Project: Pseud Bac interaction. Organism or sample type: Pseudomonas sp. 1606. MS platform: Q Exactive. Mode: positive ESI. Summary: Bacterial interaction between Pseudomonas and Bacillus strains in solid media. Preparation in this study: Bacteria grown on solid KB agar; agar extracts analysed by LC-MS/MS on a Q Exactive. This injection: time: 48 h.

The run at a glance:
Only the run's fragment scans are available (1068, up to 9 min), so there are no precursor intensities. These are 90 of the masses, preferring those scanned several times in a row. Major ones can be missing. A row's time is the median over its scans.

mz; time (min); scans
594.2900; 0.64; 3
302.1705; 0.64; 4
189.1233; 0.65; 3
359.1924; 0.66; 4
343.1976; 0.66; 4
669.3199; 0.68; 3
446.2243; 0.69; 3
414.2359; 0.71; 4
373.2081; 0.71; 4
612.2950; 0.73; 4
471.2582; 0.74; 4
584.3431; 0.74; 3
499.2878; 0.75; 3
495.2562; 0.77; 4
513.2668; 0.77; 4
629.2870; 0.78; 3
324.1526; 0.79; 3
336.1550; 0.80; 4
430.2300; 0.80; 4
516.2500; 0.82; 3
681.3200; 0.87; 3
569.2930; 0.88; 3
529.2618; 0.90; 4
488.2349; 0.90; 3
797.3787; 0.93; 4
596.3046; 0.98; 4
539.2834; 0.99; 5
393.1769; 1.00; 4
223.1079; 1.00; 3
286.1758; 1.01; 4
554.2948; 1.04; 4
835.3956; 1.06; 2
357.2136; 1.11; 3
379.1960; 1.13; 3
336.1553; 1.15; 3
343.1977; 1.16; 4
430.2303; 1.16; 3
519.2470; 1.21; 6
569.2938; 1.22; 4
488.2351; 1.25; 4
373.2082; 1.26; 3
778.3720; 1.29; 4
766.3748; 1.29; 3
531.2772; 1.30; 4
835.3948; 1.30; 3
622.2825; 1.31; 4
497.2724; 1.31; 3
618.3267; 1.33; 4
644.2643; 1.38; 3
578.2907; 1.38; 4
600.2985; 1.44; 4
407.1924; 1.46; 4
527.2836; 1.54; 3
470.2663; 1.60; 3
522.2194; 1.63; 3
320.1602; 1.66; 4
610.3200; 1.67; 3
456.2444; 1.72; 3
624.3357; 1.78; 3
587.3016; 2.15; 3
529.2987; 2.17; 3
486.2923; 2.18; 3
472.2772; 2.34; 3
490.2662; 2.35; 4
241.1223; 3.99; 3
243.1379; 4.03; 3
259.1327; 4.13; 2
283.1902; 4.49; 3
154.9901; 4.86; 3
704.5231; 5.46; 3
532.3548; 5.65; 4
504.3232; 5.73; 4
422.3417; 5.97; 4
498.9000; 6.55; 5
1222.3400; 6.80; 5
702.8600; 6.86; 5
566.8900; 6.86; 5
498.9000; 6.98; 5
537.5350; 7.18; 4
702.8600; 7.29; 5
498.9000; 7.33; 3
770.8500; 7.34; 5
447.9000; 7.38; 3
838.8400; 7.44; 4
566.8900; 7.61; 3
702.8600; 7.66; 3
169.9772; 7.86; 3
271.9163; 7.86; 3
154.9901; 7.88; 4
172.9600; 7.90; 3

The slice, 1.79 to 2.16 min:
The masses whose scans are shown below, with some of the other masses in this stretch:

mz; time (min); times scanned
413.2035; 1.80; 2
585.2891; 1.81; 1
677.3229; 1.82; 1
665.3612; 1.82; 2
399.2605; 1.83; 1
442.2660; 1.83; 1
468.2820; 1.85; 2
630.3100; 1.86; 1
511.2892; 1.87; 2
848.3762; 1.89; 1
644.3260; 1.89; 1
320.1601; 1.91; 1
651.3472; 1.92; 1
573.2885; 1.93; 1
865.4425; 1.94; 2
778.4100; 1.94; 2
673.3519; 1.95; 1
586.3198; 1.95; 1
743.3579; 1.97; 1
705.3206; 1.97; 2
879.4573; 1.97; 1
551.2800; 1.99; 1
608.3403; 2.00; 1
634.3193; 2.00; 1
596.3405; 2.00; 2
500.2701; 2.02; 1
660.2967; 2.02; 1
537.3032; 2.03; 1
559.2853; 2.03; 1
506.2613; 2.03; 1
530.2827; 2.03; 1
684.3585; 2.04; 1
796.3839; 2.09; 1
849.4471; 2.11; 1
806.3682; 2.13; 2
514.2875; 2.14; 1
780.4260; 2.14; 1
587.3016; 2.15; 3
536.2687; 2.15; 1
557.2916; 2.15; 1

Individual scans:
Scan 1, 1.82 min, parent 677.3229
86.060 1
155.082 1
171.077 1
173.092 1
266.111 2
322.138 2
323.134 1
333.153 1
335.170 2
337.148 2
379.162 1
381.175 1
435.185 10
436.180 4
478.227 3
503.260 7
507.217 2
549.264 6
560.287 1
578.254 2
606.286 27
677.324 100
Likely formula C28H46N8O10 ([M+Na]+, ion C28H46N8NaO10+). This ion alone may not settle the call. Confidence 0.76.
Assigned peaks: 266.111 = C10H17N3NaO4+; 578.254 = C23H37N7NaO9+; 677.324 = precursor

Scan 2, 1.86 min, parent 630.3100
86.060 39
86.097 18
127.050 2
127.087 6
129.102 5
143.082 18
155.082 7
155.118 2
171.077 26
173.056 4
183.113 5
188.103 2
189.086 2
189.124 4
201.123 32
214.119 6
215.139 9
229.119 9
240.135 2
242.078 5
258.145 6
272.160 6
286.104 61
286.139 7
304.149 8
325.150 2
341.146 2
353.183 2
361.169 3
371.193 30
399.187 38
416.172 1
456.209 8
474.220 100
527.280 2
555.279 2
Best ion formula, uncertain: C26H44N7O11+. Confidence 0.59.
Assigned peaks: 86.060 = C4H8NO+; 86.097 = C5H12N+; 127.087 = C6H11N2O+; 129.102 = C6H13N2O+; 143.082 = C6H11N2O2+; 155.082 = C7H11N2O2+; 171.077 = C7H11N2O3+; 183.113 = C9H15N2O2+; 201.123 = C9H17N2O3+; 214.119 = C9H16N3O3+; 215.139 = C10H19N2O3+; 258.145 = C11H20N3O4+; 272.160 = C12H22N3O4+; 286.104 = C11H16N3O6+; 456.209 = C19H30N5O8+; 474.220 = C19H32N5O9+

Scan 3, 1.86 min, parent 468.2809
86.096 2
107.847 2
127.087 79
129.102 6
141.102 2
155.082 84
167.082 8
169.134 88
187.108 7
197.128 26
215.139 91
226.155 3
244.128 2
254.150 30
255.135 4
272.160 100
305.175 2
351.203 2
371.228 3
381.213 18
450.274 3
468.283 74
Likely formula C22H37N5O6 ([M+H]+, ion C22H38N5O6+). Confidence 0.98.
Structure candidates for C22H37N5O6 [M+H]+, most likely first: 0.22 CC(C)C(NC(=O)C1CCCN1C(=O)CNC(=O)C(NC(=O)C1CCCN1)C(C)C)C(=O)O (in silico); 0.78 something else
Assigned peaks: 127.087 = C6H11N2O+; 129.102 = C6H13N2O+; 155.082 = C7H11N2O2+; 167.082 = C8H11N2O2+; 169.134 = C9H17N2O+; 187.108 = C8H15N2O3+; 197.128 = C10H17N2O2+; 215.139 = C10H19N2O3+; 254.150 = C12H20N3O3+; 272.160 = C12H22N3O4+; 381.213 = C18H29N4O5+; 468.283 = precursor

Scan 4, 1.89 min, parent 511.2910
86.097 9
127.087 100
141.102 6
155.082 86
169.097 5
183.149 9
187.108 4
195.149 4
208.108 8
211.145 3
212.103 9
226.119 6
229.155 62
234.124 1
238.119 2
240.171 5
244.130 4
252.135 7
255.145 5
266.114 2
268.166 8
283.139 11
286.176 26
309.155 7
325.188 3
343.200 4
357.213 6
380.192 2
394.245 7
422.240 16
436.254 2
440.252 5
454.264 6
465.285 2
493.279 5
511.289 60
Formula candidates: C28H39N4O5+ 0.54. The first would be C28H38N4O5 as [M+H]+. If C28H39N4O5+: fragments: 357.213 C16H29N4O5+, 309.155 C14H21N4O4+, 286.176 C13H24N3O4+, 283.139 C12H19N4O4+, 268.166 C13H22N3O3+, 255.145 C11H19N4O3+, 252.135 C12H18N3O3+, 240.171 C12H22N3O2+, 229.155 C11H21N2O3+, 226.119 C10H16N3O3+, 212.103 C9H14N3O3+, 208.108 C10H14N3O2+, 183.149 C10H19N2O+, 169.097 C8H13N2O2+, 155.082 C7H11N2O2+, 141.102 C7H13N2O+, 127.087 C6H11N2O+, 86.097 C5H12N+. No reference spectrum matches.

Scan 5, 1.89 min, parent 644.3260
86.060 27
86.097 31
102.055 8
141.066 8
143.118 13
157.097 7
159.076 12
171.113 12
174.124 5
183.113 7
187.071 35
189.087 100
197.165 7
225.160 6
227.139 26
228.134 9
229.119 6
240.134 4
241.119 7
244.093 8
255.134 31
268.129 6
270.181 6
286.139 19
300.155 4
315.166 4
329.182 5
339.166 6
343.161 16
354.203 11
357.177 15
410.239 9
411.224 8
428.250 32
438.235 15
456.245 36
Likely formula C27H45N7O11 ([M+H]+, ion C27H46N7O11+). Confidence 0.93.
Assigned peaks: 86.060 = C4H8NO+; 86.097 = C5H12N+; 102.055 = C4H8NO2+; 141.066 = C6H9N2O2+; 143.118 = C7H15N2O+; 157.097 = C7H13N2O2+; 159.076 = C6H11N2O3+; 171.113 = C8H15N2O2+; 174.124 = C7H16N3O2+; 183.113 = C9H15N2O2+; 187.071 = C7H11N2O4+; 189.087 = C7H13N2O4+; 197.165 = C11H21N2O+; 225.160 = C12H21N2O2+; 227.139 = C11H19N2O3+; 228.134 = C10H18N3O3+; 229.119 = C10H17N2O4+; 240.134 = C11H18N3O3+; 241.119 = C11H17N2O4+; 244.093 = C9H14N3O5+; 255.134 = C12H19N2O4+; 268.129 = C12H18N3O4+; 270.181 = C13H24N3O3+; 286.139 = C12H20N3O5+; 300.155 = C13H22N3O5+; 329.182 = C14H25N4O5+; 411.224 = C19H31N4O6+

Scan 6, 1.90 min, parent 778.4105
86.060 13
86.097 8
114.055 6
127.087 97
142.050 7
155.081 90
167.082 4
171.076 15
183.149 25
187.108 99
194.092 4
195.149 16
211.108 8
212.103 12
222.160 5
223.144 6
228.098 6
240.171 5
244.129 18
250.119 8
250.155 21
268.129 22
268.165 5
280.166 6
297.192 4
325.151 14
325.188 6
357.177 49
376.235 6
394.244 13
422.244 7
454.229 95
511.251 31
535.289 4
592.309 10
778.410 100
Likely formula C35H55N9O11 ([M+H]+, ion C35H56N9O11+). Confidence 0.85.
Structure candidates for C35H55N9O11 [M+H]+, most likely first: 0.11 CC(C)CC(NC(=O)C1CCCN1C(=O)CN)C(=O)NCC(=O)N1CCCC1C(=O)N1CC(O)CC1C(=O)NCC(=O)N1CCCC1C(=O)NC(C)C(=O)O (in silico); 0.89 something else
Assigned peaks: 86.060 = C4H8NO+; 86.097 = C5H12N+; 114.055 = C5H8NO2+; 127.087 = C6H11N2O+; 142.050 = C6H8NO3+; 155.081 = C7H11N2O2+; 167.082 = C8H11N2O2+; 171.076 = C7H11N2O3+; 183.149 = C10H19N2O+; 187.108 = C8H15N2O3+; 194.092 = C9H12N3O2+; 195.149 = C11H19N2O+; 211.108 = C10H15N2O3+; 212.103 = C9H14N3O3+; 222.160 = C12H20N3O+; 223.144 = C12H19N2O2+; 228.098 = C9H14N3O4+; 240.171 = C12H22N3O2+; 244.129 = C10H18N3O4+; 250.119 = C12H16N3O3+; 250.155 = C13H20N3O2+; 268.129 = C12H18N3O4+; 268.165 = C13H22N3O3+; 280.166 = C14H22N3O3+; 325.151 = C14H21N4O5+; 357.177 = C15H25N4O6+; 376.235 = C19H30N5O3+; 422.244 = C25H32N3O3+; 511.251 = C22H35N6O8+; 592.309 = C27H42N7O8+; 778.410 = precursor

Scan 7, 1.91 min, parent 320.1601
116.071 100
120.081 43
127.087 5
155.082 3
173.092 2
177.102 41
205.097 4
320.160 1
Likely formula C16H21N3O4 ([M+H]+, ion C16H22N3O4+). Confidence 1.00.
Structure candidates for C16H21N3O4 [M+H]+, most likely first: 0.46 Gly-Phe-Pro, NCC(=O)NC(Cc1ccccc1)C(=O)N1CCCC1C(=O)O; 0.09 Phe-Gly-Pro, NC(Cc1ccccc1)C(=O)NCC(=O)N1CCCC1C(=O)O; 0.45 something else
Assigned peaks: 116.071 = C5H10NO2+; 120.081 = C8H10N+; 127.087 = C6H11N2O+; 177.102 = C10H13N2O+; 205.097 = C11H13N2O2+; 320.160 = precursor

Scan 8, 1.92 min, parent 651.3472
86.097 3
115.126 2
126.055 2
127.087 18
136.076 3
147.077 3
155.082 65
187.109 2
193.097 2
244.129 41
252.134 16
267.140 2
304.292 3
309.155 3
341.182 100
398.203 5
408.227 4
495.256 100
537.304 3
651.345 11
Fragments with one fitting formula: 155.082 C7H11N2O2+, 127.087 C6H11N2O+. Formula candidates: C32H48N6NaO7+ 0.13. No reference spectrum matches.

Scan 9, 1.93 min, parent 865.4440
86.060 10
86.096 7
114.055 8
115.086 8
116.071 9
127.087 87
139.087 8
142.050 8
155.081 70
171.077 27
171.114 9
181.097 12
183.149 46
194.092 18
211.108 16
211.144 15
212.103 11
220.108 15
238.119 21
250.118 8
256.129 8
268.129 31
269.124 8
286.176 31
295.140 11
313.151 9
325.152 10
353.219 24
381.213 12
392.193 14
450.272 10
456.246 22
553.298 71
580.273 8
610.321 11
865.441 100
Best ion formula, uncertain: C38H61N10O13+. Confidence 0.56.
Assigned peaks: 86.060 = C4H8NO+; 86.096 = C5H12N+; 114.055 = C5H8NO2+; 115.086 = C5H11N2O+; 116.071 = C5H10NO2+; 127.087 = C6H11N2O+; 139.087 = C7H11N2O+; 142.050 = C6H8NO3+; 155.081 = C7H11N2O2+; 171.077 = C7H11N2O3+; 171.114 = C8H15N2O2+; 181.097 = C9H13N2O2+; 183.149 = C10H19N2O+; 194.092 = C9H12N3O2+; 211.108 = C10H15N2O3+; 211.144 = C11H19N2O2+; 212.103 = C9H14N3O3+; 220.108 = C11H14N3O2+; 238.119 = C11H16N3O3+; 250.118 = C12H16N3O3+; 256.129 = C11H18N3O4+; 268.129 = C12H18N3O4+; 269.124 = C11H17N4O4+; 286.176 = C13H24N3O4+; 295.140 = C13H19N4O4+; 865.441 = precursor

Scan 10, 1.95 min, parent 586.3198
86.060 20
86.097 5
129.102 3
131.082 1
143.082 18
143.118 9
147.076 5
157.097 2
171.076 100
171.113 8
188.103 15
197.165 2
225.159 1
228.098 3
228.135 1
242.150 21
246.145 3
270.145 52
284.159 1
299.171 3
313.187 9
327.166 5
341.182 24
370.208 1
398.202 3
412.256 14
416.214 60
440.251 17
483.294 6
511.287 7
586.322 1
Likely formula C25H43N7O9 ([M+H]+, ion C25H44N7O9+). Confidence 0.97.
Assigned peaks: 86.060 = C4H8NO+; 86.097 = C5H12N+; 143.082 = C6H11N2O2+; 143.118 = C7H15N2O+; 147.076 = C5H11N2O3+; 171.076 = C7H11N2O3+; 171.113 = C8H15N2O2+; 188.103 = C7H14N3O3+; 242.150 = C11H20N3O3+; 270.145 = C12H20N3O4+; 341.182 = C15H25N4O5+; 412.256 = C19H34N5O5+; 416.214 = C17H30N5O7+; 440.251 = C20H34N5O6+; 483.294 = C22H39N6O6+; 511.287 = C23H39N6O7+; 586.322 = precursor

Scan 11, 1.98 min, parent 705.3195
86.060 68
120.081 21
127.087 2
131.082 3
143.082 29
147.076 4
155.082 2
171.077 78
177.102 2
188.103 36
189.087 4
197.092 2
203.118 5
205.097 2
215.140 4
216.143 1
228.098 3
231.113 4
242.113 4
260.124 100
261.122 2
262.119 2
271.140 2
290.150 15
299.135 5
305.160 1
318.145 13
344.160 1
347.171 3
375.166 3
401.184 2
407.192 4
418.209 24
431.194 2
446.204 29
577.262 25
Likely formula C31H44N8O11 ([M+H]+, ion C31H45N8O11+). Confidence 0.92.
Assigned peaks: 86.060 = C4H8NO+; 120.081 = C8H10N+; 143.082 = C6H11N2O2+; 147.076 = C5H11N2O3+; 171.077 = C7H11N2O3+; 188.103 = C7H14N3O3+; 203.118 = C12H15N2O+; 242.113 = C10H16N3O4+; 260.124 = C10H18N3O5+; 290.150 = C15H20N3O3+; 299.135 = C12H19N4O5+; 318.145 = C16H20N3O4+; 577.262 = C26H37N6O9+

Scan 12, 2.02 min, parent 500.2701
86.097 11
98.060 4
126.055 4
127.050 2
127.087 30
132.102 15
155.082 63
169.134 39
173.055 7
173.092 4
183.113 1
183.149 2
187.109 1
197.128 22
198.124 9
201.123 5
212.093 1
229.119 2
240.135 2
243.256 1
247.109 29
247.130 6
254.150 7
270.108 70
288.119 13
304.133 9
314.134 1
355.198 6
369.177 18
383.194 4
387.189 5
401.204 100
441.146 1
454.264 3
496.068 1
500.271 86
Fragments with one fitting formula: 173.055 C6H9N2O4+, 169.134 C9H17N2O+, 155.082 C7H11N2O2+, 132.102 C6H14NO2+, 127.087 C6H11N2O+, 86.097 C5H12N+. Formula: undetermined. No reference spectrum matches.

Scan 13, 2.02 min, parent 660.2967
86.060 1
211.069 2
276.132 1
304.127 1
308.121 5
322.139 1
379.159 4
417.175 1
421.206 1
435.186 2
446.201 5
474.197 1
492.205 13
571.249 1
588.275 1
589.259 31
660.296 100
Likely formula C28H43N7O10 ([M+Na]+, ion C28H43N7NaO10+). Confidence 0.97.
Assigned peaks: 211.069 = C7H12N2NaO4+; 308.121 = C12H19N3NaO5+; 589.259 = C25H38N6NaO9+; 660.296 = precursor

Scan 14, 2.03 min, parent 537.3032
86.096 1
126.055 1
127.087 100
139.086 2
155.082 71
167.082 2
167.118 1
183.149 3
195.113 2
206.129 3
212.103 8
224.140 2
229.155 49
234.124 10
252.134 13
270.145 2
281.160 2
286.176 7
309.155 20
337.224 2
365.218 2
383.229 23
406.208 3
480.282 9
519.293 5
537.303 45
Likely formula C25H40N6O7 ([M+H]+, ion C25H41N6O7+). Confidence 1.00.
Structure candidates for C25H40N6O7 [M+H]+, most likely first: 0.09 CCC(C)C(NC(=O)C1CCCN1C(=O)CNC(=O)C1CCCN1C(=O)C1CCCN1C(=O)CN)C(=O)O (in silico); 0.03 CC(C)CC(NC(=O)C1CCCN1C(=O)CNC(=O)C1CCCN1C(=O)C1CCCN1C(=O)CN)C(=O)O (in silico); 0.88 something else
Assigned peaks: 127.087 = C6H11N2O+; 155.082 = C7H11N2O2+; 212.103 = C9H14N3O3+; 229.155 = C11H21N2O3+; 234.124 = C12H16N3O2+; 252.134 = C12H18N3O3+; 286.176 = C13H24N3O4+; 309.155 = C14H21N4O4+; 383.229 = C18H31N4O5+; 480.282 = C23H38N5O6+; 519.293 = C25H39N6O6+; 537.303 = precursor

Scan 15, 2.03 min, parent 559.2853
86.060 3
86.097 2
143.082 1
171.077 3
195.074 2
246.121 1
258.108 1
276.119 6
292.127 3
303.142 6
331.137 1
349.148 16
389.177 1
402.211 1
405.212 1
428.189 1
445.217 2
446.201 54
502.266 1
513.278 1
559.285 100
Comes out with scan 14, and together they fit one molecule, C25H40N6O7, as [M+H]+ there and [M+Na]+ here. So this ion is probably C25H40N6NaO7+.
Structure candidates for C25H40N6O7 [M+Na]+, most likely first: 0.08 CCC(C)C(NC(=O)C1CCCN1C(=O)CNC(=O)C1CCCN1C(=O)C1CCCN1C(=O)CN)C(=O)O (in silico); 0.04 CC(C)CC(NC(=O)C1CCCN1C(=O)CNC(=O)C1CCCN1C(=O)C1CCCN1C(=O)CN)C(=O)O (in silico); 0.88 something else
Assigned peaks: 86.060 = C4H8NO+; 171.077 = C7H11N2O3+; 276.119 = C10H18N3O6+; 292.127 = C12H19N3NaO4+; 349.148 = C14H22N4NaO5+; 445.217 = C19H30N6NaO5+; 446.201 = C19H29N5NaO6+; 559.285 = precursor

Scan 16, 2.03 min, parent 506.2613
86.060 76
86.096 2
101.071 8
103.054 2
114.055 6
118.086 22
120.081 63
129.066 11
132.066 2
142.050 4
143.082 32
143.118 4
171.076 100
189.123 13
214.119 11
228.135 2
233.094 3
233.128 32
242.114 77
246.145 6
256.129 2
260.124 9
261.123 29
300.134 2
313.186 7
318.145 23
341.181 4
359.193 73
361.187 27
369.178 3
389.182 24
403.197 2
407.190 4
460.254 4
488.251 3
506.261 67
Likely formula C24H35N5O7 ([M+H]+, ion C24H36N5O7+). Confidence 0.99.
Structure candidates for C24H35N5O7 [M+H]+, most likely first: 0.22 CC(NC(=O)CNC(=O)C1CC(O)CN1C(=O)C(N)Cc1ccccc1)C(=O)NC(C(=O)O)C(C)C (in silico); 0.78 something else
Assigned peaks: 86.060 = C4H8NO+; 101.071 = C4H9N2O+; 114.055 = C5H8NO2+; 118.086 = C5H12NO2+; 120.081 = C8H10N+; 129.066 = C5H9N2O2+; 142.050 = C6H8NO3+; 143.082 = C6H11N2O2+; 171.076 = C7H11N2O3+; 189.123 = C8H17N2O3+; 214.119 = C9H16N3O3+; 233.128 = C13H17N2O2+; 242.114 = C10H16N3O4+; 246.145 = C10H20N3O4+; 260.124 = C10H18N3O5+; 261.123 = C14H17N2O3+; 313.186 = C14H25N4O4+; 318.145 = C16H20N3O4+; 359.193 = C15H27N4O6+; 361.187 = C18H25N4O4+; 389.182 = C19H25N4O5+; 506.261 = precursor

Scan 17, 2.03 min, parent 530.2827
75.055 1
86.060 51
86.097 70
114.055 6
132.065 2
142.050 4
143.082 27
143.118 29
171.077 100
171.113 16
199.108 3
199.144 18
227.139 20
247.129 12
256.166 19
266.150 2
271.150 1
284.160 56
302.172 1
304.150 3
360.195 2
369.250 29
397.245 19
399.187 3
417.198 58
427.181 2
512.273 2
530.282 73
Likely formula C23H39N5O9 ([M+H]+, ion C23H40N5O9+). Confidence 0.99.
Assigned peaks: 86.060 = C4H8NO+; 86.097 = C5H12N+; 114.055 = C5H8NO2+; 142.050 = C6H8NO3+; 143.082 = C6H11N2O2+; 143.118 = C7H15N2O+; 171.077 = C7H11N2O3+; 171.113 = C8H15N2O2+; 199.144 = C10H19N2O2+; 227.139 = C11H19N2O3+; 247.129 = C10H19N2O5+; 256.166 = C12H22N3O3+; 284.160 = C13H22N3O4+; 369.250 = C18H33N4O4+; 417.198 = C17H29N4O8+; 530.282 = precursor

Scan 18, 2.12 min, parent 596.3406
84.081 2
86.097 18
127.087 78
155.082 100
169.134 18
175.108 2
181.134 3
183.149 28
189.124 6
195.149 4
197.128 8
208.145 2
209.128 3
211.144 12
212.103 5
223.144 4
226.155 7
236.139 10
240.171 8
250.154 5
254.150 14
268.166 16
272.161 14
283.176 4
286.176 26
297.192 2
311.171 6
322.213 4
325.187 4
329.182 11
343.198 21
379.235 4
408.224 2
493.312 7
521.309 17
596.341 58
Likely formula C27H45N7O8 ([M+H]+, ion C27H46N7O8+). Confidence 0.76.
Assigned peaks: 86.097 = C5H12N+; 127.087 = C6H11N2O+; 155.082 = C7H11N2O2+; 169.134 = C9H17N2O+; 183.149 = C10H19N2O+; 189.124 = C8H17N2O3+; 197.128 = C10H17N2O2+; 211.144 = C11H19N2O2+; 212.103 = C9H14N3O3+; 226.155 = C11H20N3O2+; 236.139 = C12H18N3O2+; 240.171 = C12H22N3O2+; 250.154 = C13H20N3O2+; 254.150 = C12H20N3O3+; 268.166 = C13H22N3O3+; 272.161 = C12H22N3O4+; 286.176 = C13H24N3O4+; 322.213 = C17H28N3O3+; 325.187 = C15H25N4O4+; 329.182 = C14H25N4O5+; 343.198 = C15H27N4O5+; 379.235 = C19H31N4O4+; 493.312 = C24H41N6O5+; 521.309 = C25H41N6O6+; 596.341 = precursor

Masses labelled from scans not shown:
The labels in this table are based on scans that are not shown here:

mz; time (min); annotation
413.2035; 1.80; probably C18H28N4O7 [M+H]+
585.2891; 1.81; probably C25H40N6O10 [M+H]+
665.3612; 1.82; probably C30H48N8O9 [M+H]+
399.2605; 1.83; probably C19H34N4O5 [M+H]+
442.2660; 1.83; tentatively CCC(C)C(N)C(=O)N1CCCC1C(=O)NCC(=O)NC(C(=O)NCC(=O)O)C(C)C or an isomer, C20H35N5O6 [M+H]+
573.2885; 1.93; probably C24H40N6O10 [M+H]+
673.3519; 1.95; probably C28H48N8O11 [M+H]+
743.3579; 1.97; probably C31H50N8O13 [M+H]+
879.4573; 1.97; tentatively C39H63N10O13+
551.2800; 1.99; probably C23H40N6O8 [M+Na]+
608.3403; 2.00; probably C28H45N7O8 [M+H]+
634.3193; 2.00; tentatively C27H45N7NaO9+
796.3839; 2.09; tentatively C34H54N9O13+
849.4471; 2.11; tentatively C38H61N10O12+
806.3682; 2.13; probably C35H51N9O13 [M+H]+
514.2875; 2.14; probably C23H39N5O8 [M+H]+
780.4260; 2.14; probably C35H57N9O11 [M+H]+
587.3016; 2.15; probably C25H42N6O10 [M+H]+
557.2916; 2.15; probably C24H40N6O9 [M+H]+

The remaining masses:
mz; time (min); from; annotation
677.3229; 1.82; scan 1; probably C28H46N8O10 [M+Na]+
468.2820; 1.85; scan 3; probably C22H37N5O6 [M+H]+
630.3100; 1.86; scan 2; tentatively C26H44N7O11+
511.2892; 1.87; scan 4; no label
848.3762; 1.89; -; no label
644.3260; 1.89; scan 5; probably C27H45N7O11 [M+H]+
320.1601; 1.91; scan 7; probably C16H21N3O4 [M+H]+
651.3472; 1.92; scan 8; no label
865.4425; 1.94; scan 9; tentatively C38H61N10O13+
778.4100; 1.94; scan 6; probably C35H55N9O11 [M+H]+
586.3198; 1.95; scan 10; probably C25H43N7O9 [M+H]+
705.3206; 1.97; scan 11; probably C31H44N8O11 [M+H]+
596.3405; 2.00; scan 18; probably C27H45N7O8 [M+H]+
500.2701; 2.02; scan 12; no label
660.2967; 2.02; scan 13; probably C28H43N7O10 [M+Na]+
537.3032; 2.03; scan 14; probably C25H40N6O7 [M+H]+
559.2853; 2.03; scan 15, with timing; probably [M+Na]+ of the molecule that gives 537.3032 (C25H40N6O7)
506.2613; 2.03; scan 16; probably C24H35N5O7 [M+H]+
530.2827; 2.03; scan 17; probably C23H39N5O9 [M+H]+
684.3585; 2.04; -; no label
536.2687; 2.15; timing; probably [M+Na]+ of the molecule that gives 514.2875 (C23H39N5O8)

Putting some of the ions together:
- At 2.03 min, 2 masses probably come from one molecule, C25H40N6O7: 537.3032 [M+H]+ and 559.2853 [M+Na]+.
- At 2.14 min, 2 masses probably come from one molecule, C23H39N5O8: 514.2875 [M+H]+ and 536.2687 [M+Na]+.